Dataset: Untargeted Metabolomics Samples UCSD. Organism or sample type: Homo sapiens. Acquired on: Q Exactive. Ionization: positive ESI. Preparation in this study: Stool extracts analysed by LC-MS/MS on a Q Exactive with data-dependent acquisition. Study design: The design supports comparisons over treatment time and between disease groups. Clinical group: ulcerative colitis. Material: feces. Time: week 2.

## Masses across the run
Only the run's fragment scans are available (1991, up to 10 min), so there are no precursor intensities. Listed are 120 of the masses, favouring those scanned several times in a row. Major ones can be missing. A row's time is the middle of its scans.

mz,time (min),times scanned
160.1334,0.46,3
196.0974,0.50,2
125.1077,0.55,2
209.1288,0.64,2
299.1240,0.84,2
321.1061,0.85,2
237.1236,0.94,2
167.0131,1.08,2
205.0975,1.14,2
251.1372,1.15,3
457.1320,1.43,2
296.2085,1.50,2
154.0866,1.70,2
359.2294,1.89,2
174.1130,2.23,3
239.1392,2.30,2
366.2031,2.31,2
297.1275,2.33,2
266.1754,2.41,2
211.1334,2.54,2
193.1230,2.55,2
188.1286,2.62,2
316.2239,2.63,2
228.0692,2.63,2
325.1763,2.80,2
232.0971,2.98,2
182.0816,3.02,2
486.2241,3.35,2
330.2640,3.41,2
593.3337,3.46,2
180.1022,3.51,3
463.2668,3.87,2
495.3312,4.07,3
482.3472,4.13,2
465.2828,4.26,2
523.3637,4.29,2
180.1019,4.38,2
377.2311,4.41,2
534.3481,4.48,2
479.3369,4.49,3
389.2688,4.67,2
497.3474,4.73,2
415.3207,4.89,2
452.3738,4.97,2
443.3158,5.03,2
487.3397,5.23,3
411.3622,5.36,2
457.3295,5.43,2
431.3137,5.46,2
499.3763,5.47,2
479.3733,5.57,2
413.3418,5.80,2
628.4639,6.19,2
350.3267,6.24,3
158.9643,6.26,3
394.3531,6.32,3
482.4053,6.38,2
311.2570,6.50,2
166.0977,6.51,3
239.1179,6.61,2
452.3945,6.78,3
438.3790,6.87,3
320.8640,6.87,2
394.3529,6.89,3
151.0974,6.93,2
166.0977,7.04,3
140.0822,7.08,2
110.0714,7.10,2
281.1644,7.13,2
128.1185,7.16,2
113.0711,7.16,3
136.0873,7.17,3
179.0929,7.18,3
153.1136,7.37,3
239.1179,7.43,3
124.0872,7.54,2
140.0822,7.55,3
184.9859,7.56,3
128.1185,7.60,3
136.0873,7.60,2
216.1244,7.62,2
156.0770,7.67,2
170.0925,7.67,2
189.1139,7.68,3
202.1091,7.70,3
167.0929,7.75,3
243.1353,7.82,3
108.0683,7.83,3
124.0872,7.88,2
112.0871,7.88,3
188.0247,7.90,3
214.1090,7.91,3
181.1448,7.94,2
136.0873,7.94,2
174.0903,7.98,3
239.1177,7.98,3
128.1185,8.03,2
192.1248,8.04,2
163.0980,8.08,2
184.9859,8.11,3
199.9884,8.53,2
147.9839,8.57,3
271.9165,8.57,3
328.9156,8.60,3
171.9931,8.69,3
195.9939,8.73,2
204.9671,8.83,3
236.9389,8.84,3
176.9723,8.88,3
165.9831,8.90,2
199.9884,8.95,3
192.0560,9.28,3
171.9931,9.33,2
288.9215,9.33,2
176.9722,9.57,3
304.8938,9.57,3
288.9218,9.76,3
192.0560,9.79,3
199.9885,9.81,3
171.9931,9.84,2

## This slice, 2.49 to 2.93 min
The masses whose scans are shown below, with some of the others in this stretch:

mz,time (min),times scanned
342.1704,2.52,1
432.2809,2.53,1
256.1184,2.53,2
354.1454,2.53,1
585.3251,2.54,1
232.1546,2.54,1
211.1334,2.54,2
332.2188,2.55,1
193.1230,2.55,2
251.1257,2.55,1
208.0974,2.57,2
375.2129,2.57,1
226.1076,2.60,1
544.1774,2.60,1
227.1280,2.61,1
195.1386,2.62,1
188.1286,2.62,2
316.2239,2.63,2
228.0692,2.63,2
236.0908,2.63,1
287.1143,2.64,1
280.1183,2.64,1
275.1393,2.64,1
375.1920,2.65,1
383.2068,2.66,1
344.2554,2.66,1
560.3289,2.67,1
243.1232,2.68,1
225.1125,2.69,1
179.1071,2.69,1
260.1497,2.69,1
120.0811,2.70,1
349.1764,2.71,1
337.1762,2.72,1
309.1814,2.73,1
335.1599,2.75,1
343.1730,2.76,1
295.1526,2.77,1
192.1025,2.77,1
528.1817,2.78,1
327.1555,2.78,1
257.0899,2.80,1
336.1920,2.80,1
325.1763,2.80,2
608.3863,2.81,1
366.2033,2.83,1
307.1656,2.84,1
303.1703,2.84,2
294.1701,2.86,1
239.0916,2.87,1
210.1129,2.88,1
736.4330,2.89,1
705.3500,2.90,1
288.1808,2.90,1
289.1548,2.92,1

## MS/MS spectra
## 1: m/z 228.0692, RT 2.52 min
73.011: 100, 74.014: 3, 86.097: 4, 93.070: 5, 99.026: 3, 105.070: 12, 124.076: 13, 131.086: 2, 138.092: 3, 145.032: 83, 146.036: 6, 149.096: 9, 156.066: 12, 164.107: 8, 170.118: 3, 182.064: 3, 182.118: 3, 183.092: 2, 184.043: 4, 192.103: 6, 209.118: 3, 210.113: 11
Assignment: Best ion formula, uncertain: C10H14NO3S+. Confidence 0.63.
Annotated peaks: 73.011: C3H5S+; 93.070: C7H9+; 105.070: C8H9+; 124.076: C7H10NO+; 145.032: C6H9O2S+ loss of C4H5NO; 149.096: C10H13O+ loss of HNO2S; 156.066: C7H10NO3+ loss of C3H4S; 164.107: C10H14NO+ loss of O2S
Candidates for C10H13NO3S [M+H]+, with the chance of each: C=CCSCC(NC(=O)C#CC)C(=O)O (in silico) (0.16); none of these (0.84)

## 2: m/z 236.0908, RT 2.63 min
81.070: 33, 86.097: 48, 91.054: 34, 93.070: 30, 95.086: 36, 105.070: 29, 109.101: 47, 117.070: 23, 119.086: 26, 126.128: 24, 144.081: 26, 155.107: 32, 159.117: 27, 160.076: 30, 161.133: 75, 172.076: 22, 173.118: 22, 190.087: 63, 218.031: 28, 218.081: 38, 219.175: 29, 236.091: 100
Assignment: Neutral losses: H2O to 218.081, CH2O2 + H2O to 172.076. Small ions: 173.118 C9H17O3+, 155.107 C9H15O2+, 144.081 C10H10N+, 119.086 C9H11+, 117.070 C9H9+, 109.101 C8H13+, 105.070 C8H9+, 95.086 C7H11+, 93.070 C7H9+, 91.054 C7H7+, 86.097 C5H12N+, 81.070 C6H9+.

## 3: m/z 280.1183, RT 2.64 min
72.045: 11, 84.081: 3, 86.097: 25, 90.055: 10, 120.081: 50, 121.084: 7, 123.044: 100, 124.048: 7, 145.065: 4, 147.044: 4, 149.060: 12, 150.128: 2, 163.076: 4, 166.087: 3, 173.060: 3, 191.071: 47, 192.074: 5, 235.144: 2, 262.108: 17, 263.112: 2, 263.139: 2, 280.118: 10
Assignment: Composition C14H18NO5+; not identified further. Confidence 0.97.
Annotated peaks: 72.045: C3H6NO+; 86.097: C5H12N+; 90.055: C3H8NO2+; 120.081: C8H10N+; 123.044: C7H7O2+; 147.044: C9H7O2+; 149.060: C9H9O2+; 163.076: C10H11O2+; 191.071: C11H11O3+ loss of C3H7NO2; 262.108: C14H16NO4+ loss of H2O; 280.118: precursor

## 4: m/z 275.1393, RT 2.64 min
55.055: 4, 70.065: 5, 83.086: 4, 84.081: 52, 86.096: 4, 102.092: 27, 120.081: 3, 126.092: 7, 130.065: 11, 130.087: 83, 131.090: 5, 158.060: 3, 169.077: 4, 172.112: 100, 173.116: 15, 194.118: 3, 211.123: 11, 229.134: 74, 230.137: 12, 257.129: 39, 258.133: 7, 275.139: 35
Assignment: Composition C15H19N2O3+; not identified further. Confidence 1.00.
Annotated peaks: 55.055: C4H7+; 70.065: C4H8N+; 84.081: C5H10N+; 86.096: C5H12N+; 102.092: C5H12NO+; 126.092: C7H12NO+; 130.065: C9H8N+; 130.087: C6H12NO2+; 172.112: C12H14N+; 211.123: C14H15N2+ loss of CH2O2 + H2O; 229.134: C14H17N2O+ loss of CH2O2; 257.129: C15H17N2O2+ loss of H2O; 275.139: precursor

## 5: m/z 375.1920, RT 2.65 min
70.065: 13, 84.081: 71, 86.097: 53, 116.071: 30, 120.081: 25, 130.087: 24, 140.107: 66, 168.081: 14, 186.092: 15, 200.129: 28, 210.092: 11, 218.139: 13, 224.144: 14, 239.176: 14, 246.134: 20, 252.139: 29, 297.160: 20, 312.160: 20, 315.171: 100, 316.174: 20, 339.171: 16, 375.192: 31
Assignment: Ion C20H27N2O5+, likely [M+H]+ of C20H26N2O5; structure open. Confidence 0.85.
Annotated peaks: 70.065: C4H8N+; 84.081: C5H10N+; 86.097: C5H12N+; 116.071: C5H10NO2+; 120.081: C8H10N+; 130.087: C6H12NO2+; 140.107: C8H14NO+; 168.081: C12H10N+; 186.092: C12H12NO+; 200.129: C10H18NO3+; 210.092: C14H12NO+; 218.139: C10H20NO4+; 224.144: C16H18N+; 239.176: C13H23N2O2+; 246.134: C11H20NO5+; 252.139: C17H18NO+; 297.160: C18H21N2O2+ loss of C2H6O3; 312.160: C19H22NO3+ loss of CH5NO2; 315.171: C18H23N2O3+ loss of C2H4O2; 339.171: C20H23N2O3+ loss of 2 H2O; 375.192: precursor

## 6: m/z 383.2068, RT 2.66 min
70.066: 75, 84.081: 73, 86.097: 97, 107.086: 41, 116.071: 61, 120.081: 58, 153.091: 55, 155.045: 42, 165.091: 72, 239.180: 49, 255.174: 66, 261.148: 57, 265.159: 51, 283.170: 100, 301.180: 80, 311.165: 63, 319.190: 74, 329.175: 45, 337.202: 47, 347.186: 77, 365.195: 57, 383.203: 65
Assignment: Formula candidates: C14H32N4O6P+, score 0.13. Neutral losses: 2 H2O to 347.186, CH2O2 to 337.202, 3 H2O to 329.175, CH2O2 + H2O to 319.190. Small ions: 155.045 C6H7N2O3+, 120.081 C8H10N+, 116.071 C5H10NO2+, 107.086 C8H11+, 86.097 C5H12N+, 84.081 C5H10N+, 70.066 C4H8N+.

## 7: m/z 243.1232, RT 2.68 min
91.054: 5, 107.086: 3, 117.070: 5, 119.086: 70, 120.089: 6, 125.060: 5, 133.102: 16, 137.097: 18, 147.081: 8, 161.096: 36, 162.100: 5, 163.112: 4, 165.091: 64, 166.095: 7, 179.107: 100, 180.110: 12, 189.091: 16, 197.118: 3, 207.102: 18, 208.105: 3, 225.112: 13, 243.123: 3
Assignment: Composition C12H19O5+; not identified further. Confidence 1.00.
Annotated peaks: 91.054: C7H7+; 117.070: C9H9+; 119.086: C9H11+; 125.060: C7H9O2+; 133.102: C10H13+; 137.097: C9H13O+; 147.081: C10H11O+; 161.096: C11H13O+; 165.091: C10H13O2+ loss of C2H6O3; 179.107: C11H15O2+ loss of CH2O2 + H2O; 189.091: C12H13O2+ loss of 3 H2O; 207.102: C12H15O3+ loss of 2 H2O; 225.112: C12H17O4+ loss of H2O; 243.123: precursor

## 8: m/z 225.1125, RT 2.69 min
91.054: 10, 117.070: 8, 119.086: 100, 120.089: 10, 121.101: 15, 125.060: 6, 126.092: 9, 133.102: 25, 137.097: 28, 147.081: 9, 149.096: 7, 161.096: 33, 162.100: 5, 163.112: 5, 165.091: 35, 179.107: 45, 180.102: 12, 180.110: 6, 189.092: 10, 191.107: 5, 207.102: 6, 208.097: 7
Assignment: Composition C12H17O4+; not identified further. Confidence 1.00.
Annotated peaks: 91.054: C7H7+; 117.070: C9H9+; 119.086: C9H11+; 121.101: C9H13+; 125.060: C7H9O2+; 133.102: C10H13+ loss of C2H4O4; 137.097: C9H13O+ loss of C3H4O3; 147.081: C10H11O+ loss of C2H6O3; 149.096: C10H13O+ loss of C2H4O3; 161.096: C11H13O+ loss of CH2O2 + H2O; 163.112: C11H15O+ loss of CH2O3; 165.091: C10H13O2+ loss of C2H4O2; 179.107: C11H15O2+ loss of CH2O2; 189.092: C12H13O2+ loss of 2 H2O; 207.102: C12H15O3+ loss of H2O

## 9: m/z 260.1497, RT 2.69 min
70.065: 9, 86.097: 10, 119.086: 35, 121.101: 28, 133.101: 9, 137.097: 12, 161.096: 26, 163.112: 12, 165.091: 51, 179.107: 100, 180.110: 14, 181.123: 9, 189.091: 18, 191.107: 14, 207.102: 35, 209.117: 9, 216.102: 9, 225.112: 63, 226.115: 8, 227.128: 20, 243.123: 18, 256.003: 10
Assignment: Composition C12H22NO5+; not identified further. Confidence 1.00.
Annotated peaks: 119.086: C9H11+; 121.101: C9H13+; 133.101: C10H13+; 137.097: C9H13O+; 161.096: C11H13O+; 163.112: C11H15O+; 165.091: C10H13O2+; 179.107: C11H15O2+; 181.123: C11H17O2+ loss of CH5NO3; 189.091: C12H13O2+; 207.102: C12H15O3+ loss of 2 H2O + NH3; 225.112: C12H17O4+ loss of H2O + NH3; 243.123: C12H19O5+ loss of NH3

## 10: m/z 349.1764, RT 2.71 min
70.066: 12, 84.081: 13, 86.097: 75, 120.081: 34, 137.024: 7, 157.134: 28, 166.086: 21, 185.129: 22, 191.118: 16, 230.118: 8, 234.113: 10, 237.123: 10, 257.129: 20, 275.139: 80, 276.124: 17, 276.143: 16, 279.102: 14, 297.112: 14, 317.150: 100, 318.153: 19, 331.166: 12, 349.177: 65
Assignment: Ion C18H25N2O5+, likely [M+H]+ of C18H24N2O5; structure open. Confidence 0.76.
Annotated peaks: 70.066: C4H8N+; 84.081: C5H10N+; 86.097: C5H12N+; 120.081: C8H10N+; 137.024: C7H5O3+; 157.134: C8H17N2O+; 166.086: C9H12NO2+; 185.129: C9H17N2O2+; 191.118: C11H15N2O+; 230.118: C14H16NO2+; 234.113: C13H16NO3+; 237.123: C12H17N2O3+; 257.129: C15H17N2O2+ loss of C3H8O3; 275.139: C15H19N2O3+ loss of C3H6O2; 276.124: C15H18NO4+ loss of C3H7NO; 317.150: C17H21N2O4+ loss of CH4O; 331.166: C18H23N2O4+ loss of H2O; 349.177: precursor

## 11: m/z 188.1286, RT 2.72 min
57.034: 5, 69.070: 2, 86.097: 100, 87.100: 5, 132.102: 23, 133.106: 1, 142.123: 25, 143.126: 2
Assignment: Ion C9H18NO3+, likely [M+H]+ of C9H17NO3; structure open. Confidence 0.98. Likely class: Carboxylic acids and derivatives.
Annotated peaks: 57.034: C3H5O+; 86.097: C5H12N+; 132.102: C6H14NO2+ loss of C3H4O; 142.123: C8H16NO+ loss of CH2O2
Candidates for C9H17NO3 [M+H]+, with the chance of each: 4-methyl-2-(propanoylamino)pentanoic acid, CCC(=O)NC(CC(C)C)C(=O)O (0.22); none of these (0.78)

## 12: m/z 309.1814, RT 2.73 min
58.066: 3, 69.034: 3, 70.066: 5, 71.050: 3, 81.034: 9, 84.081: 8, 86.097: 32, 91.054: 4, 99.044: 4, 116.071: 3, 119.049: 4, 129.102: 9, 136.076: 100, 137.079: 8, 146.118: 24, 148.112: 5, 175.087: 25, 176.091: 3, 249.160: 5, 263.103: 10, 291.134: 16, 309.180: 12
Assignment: Ion C16H25N2O4+, likely [M+H]+ of C16H24N2O4; structure open. Confidence 0.94. Likely class: Carboxylic acids and derivatives.
Annotated peaks: 70.066: C4H8N+; 81.034: C5H5O+; 84.081: C5H10N+; 86.097: C5H12N+; 91.054: C7H7+; 119.049: C8H7O+; 129.102: C6H13N2O+; 136.076: C8H10NO+; 146.118: C7H16NO2+; 148.112: C10H14N+; 175.087: C10H11N2O+; 249.160: C14H21N2O2+ loss of C2H4O2; 309.180: precursor
Candidates for C16H24N2O4 [M+H]+, with the chance of each: COC(=O)C(CC(C)C)NC(=O)C(N)Cc1ccc(O)cc1 (in silico) (0.07); CCC(C)C(NC(=O)C(N)Cc1ccc(O)cc1)C(=O)OC (in silico) (0.04); none of these (0.89)

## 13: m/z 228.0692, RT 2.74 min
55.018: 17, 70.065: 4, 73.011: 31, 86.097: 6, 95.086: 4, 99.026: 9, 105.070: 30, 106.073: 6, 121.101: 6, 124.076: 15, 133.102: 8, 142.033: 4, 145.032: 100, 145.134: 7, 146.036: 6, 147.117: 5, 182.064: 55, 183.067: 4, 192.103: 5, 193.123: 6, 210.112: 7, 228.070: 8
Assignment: Ion C10H14NO3S+, likely [M+H]+ of C10H13NO3S; structure open. Confidence 0.70.
Annotated peaks: 55.018: C3H3O+; 70.065: C4H8N+; 73.011: C3H5S+; 95.086: C7H11+; 99.026: C5H7S+; 105.070: C8H9+; 121.101: C9H13+; 124.076: C7H10NO+; 133.102: C10H13+ loss of HNO3S; 142.033: C6H8NOS+ loss of C4H6O2; 145.032: C6H9O2S+ loss of C4H5NO; 182.064: C9H12NOS+ loss of CH2O2; 228.070: precursor
Candidates for C10H13NO3S [M+H]+, with the chance of each: C=CCSCC(NC(=O)C#CC)C(=O)O (in silico) (0.11); none of these (0.89)

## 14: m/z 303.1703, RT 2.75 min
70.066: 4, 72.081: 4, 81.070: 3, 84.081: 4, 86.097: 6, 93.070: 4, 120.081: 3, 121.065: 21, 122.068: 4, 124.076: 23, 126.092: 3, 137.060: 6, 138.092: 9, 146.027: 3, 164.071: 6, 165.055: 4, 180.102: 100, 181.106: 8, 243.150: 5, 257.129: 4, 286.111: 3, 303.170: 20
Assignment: Ion C17H23N2O3+, likely [M+H]+ of C17H22N2O3; structure open. Confidence 0.87.
Annotated peaks: 86.097: C5H12N+; 93.070: C7H9+; 121.065: C8H9O+; 124.076: C7H10NO+; 137.060: C8H9O2+; 138.092: C8H12NO+; 164.071: C9H10NO2+; 165.055: C9H9O3+; 180.102: C10H14NO2+; 243.150: C15H19N2O+ loss of C2H4O2; 303.170: precursor

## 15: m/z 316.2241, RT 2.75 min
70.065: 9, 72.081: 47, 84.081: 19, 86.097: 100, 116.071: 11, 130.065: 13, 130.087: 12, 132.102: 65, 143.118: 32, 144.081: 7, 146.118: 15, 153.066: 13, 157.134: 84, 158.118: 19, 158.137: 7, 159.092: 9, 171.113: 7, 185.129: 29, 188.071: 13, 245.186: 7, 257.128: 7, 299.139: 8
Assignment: Ion C15H30N3O4+, likely [M+H]+ of C15H29N3O4; structure open. Confidence 0.96.
Annotated peaks: 70.065: C4H8N+; 72.081: C4H10N+; 84.081: C5H10N+; 86.097: C5H12N+; 116.071: C5H10NO2+; 130.065: C9H8N+; 130.087: C6H12NO2+; 132.102: C6H14NO2+; 143.118: C7H15N2O+; 144.081: C10H10N+; 146.118: C7H16NO2+; 153.066: C7H9N2O2+; 157.134: C8H17N2O+; 158.118: C8H16NO2+; 159.092: C10H11N2+; 171.113: C8H15N2O2+; 185.129: C9H17N2O2+; 245.186: C12H25N2O3+ loss of C3H5NO

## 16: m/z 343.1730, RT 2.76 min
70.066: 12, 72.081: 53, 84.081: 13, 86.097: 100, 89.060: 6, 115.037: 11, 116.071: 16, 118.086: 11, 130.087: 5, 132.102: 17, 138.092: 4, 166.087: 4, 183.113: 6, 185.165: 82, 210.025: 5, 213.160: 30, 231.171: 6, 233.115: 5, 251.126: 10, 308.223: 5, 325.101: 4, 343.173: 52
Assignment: Best ion formula, uncertain: C13H23N6O5+. The call may need more than this one scan. Confidence 0.52.
Annotated peaks: 70.066: C4H8N+; 72.081: C4H10N+; 84.081: C5H10N+; 86.097: C5H12N+; 89.060: C4H9O2+; 116.071: C5H10NO2+; 118.086: C5H12NO2+; 130.087: C6H12NO2+; 132.102: C6H14NO2+; 138.092: C8H12NO+; 166.087: C9H12NO2+; 183.113: C9H15N2O2+; 185.165: C10H21N2O+; 213.160: C11H21N2O2+; 231.171: C11H23N2O3+; 233.115: C10H13N6O+; 251.126: C10H15N6O2+ loss of C3H8O3; 343.173: precursor

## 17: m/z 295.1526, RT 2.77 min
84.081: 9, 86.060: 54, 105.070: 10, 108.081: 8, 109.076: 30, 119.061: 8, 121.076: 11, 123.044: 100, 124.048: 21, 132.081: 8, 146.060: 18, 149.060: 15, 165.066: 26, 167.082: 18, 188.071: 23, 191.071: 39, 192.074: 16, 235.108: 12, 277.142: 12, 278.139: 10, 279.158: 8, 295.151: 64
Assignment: Neutral losses: H2O to 277.142. Small ions: 132.081 C9H10N+, 123.044 C7H7O2+, 121.076 C7H9N2+, 119.061 C7H7N2+, 109.076 C6H9N2+, 108.081 C7H10N+, 105.070 C8H9+, 86.060 C4H8NO+, 84.081 C5H10N+.

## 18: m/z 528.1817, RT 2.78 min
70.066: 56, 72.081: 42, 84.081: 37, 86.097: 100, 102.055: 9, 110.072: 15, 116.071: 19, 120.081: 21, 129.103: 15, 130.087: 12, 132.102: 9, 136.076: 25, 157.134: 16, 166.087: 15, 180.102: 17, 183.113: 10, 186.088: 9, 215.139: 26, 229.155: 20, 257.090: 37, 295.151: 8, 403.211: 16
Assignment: Small ions: 157.134 C8H17N2O+, 136.076 C8H10NO+, 132.102 C6H14NO2+, 130.087 C6H12NO2+, 129.103 C6H13N2O+, 120.081 C8H10N+, 116.071 C5H10NO2+, 110.072 C5H8N3+, 102.055 C4H8NO2+, 86.097 C5H12N+, 84.081 C5H10N+, 72.081 C4H10N+, 70.066 C4H8N+.

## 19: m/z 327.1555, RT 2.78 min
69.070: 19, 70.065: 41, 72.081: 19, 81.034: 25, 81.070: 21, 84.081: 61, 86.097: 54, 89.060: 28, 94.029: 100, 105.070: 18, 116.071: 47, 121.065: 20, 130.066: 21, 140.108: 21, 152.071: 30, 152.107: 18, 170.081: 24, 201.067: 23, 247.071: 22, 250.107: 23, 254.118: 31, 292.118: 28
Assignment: Formula candidates: C15H23N2O6+, score 0.58. The first would be C15H22N2O6 as [M+H]+. Under C15H23N2O6+: fragments: 292.118 C15H18NO5+, 250.107 C13H16NO4+, 247.071 C12H11N2O4+, 170.081 C8H12NO3+, 152.107 C9H14NO+, 152.071 C8H10NO2+, 140.108 C8H14NO+, 130.066 C9H8N+, 121.065 C8H9O+, 116.071 C5H10NO2+, 105.070 C8H9+, 94.029 C5H4NO+, 89.060 C4H9O2+, 86.097 C5H12N+, 84.081 C5H10N+, 81.070 C6H9+, 81.034 C5H5O+, 72.081 C4H10N+, 70.065 C4H8N+, 69.070 C5H9+. Neutral losses: H2O + NH3 to 292.118.

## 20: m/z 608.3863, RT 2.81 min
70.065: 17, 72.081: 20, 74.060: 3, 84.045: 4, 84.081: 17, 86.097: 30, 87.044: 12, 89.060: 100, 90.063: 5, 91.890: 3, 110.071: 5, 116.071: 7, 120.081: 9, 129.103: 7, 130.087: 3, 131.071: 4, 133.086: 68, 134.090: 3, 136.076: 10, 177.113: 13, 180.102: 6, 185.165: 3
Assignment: Best ion formula, uncertain: C26H58NO14+. Confidence 0.78.
Annotated peaks: 87.044: C4H7O2+; 89.060: C4H9O2+; 133.086: C6H13O3+; 177.113: C8H17O4+; 180.102: C10H14NO2+

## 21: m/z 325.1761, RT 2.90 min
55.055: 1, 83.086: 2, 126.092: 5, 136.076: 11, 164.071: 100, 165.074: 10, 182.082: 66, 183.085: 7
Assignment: Best ion formula, uncertain: C16H25N2O5+. This ion alone may not settle the call. Confidence 0.76.
Annotated peaks: 126.092: C7H12NO+; 136.076: C8H10NO+; 164.071: C9H10NO2+; 182.082: C9H12NO3+

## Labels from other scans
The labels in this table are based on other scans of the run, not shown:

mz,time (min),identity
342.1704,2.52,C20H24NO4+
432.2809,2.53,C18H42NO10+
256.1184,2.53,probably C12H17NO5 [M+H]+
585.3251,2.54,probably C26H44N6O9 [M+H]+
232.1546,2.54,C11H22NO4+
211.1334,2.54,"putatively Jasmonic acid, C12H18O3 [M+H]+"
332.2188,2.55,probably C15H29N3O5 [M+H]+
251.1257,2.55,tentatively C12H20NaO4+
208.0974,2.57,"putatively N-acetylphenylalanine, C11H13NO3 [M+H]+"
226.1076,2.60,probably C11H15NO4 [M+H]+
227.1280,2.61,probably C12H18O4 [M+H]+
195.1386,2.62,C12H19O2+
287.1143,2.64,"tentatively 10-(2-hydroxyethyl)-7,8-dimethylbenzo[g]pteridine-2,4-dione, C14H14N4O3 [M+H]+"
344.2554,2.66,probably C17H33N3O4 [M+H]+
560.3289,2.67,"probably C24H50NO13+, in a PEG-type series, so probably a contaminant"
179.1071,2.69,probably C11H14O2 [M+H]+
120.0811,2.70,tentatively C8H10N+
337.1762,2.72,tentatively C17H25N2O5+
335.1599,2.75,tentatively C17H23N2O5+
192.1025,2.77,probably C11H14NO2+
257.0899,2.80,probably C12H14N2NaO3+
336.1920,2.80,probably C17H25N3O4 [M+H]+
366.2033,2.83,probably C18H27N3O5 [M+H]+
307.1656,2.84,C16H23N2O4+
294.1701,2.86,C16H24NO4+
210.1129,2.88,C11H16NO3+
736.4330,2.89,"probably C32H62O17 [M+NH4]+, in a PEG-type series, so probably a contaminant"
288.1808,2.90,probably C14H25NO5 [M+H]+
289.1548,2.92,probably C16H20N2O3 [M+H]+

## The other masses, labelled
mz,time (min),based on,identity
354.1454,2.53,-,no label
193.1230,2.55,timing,probably [M+H-H2O]+ of the molecule that gives 211.1334 (putatively Jasmonic acid)
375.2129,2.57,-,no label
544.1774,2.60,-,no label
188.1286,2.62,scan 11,probably C9H17NO3 [M+H]+
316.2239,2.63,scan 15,probably C15H29N3O4 [M+H]+
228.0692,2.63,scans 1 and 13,probably C10H13NO3S [M+H]+
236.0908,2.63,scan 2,no label
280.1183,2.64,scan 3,C14H18NO5+
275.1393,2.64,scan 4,C15H19N2O3+
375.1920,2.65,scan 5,probably C20H26N2O5 [M+H]+
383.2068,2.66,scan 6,no label
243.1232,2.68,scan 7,C12H19O5+
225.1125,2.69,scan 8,C12H17O4+
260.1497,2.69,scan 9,C12H22NO5+
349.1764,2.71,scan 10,probably C18H24N2O5 [M+H]+
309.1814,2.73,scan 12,probably C16H24N2O4 [M+H]+
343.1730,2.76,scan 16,tentatively C13H23N6O5+
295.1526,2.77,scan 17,no label
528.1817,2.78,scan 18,no label
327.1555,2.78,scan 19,no label
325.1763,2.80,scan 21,tentatively C16H25N2O5+
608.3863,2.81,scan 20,tentatively C26H58NO14+
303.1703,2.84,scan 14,probably C17H22N2O3 [M+H]+
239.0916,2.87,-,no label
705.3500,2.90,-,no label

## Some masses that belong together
- At 2.54 min, 2 masses probably come from one molecule, putatively Jasmonic acid (C12H18O3): 211.1334 [M+H]+ and 193.1230 [M+H-H2O]+.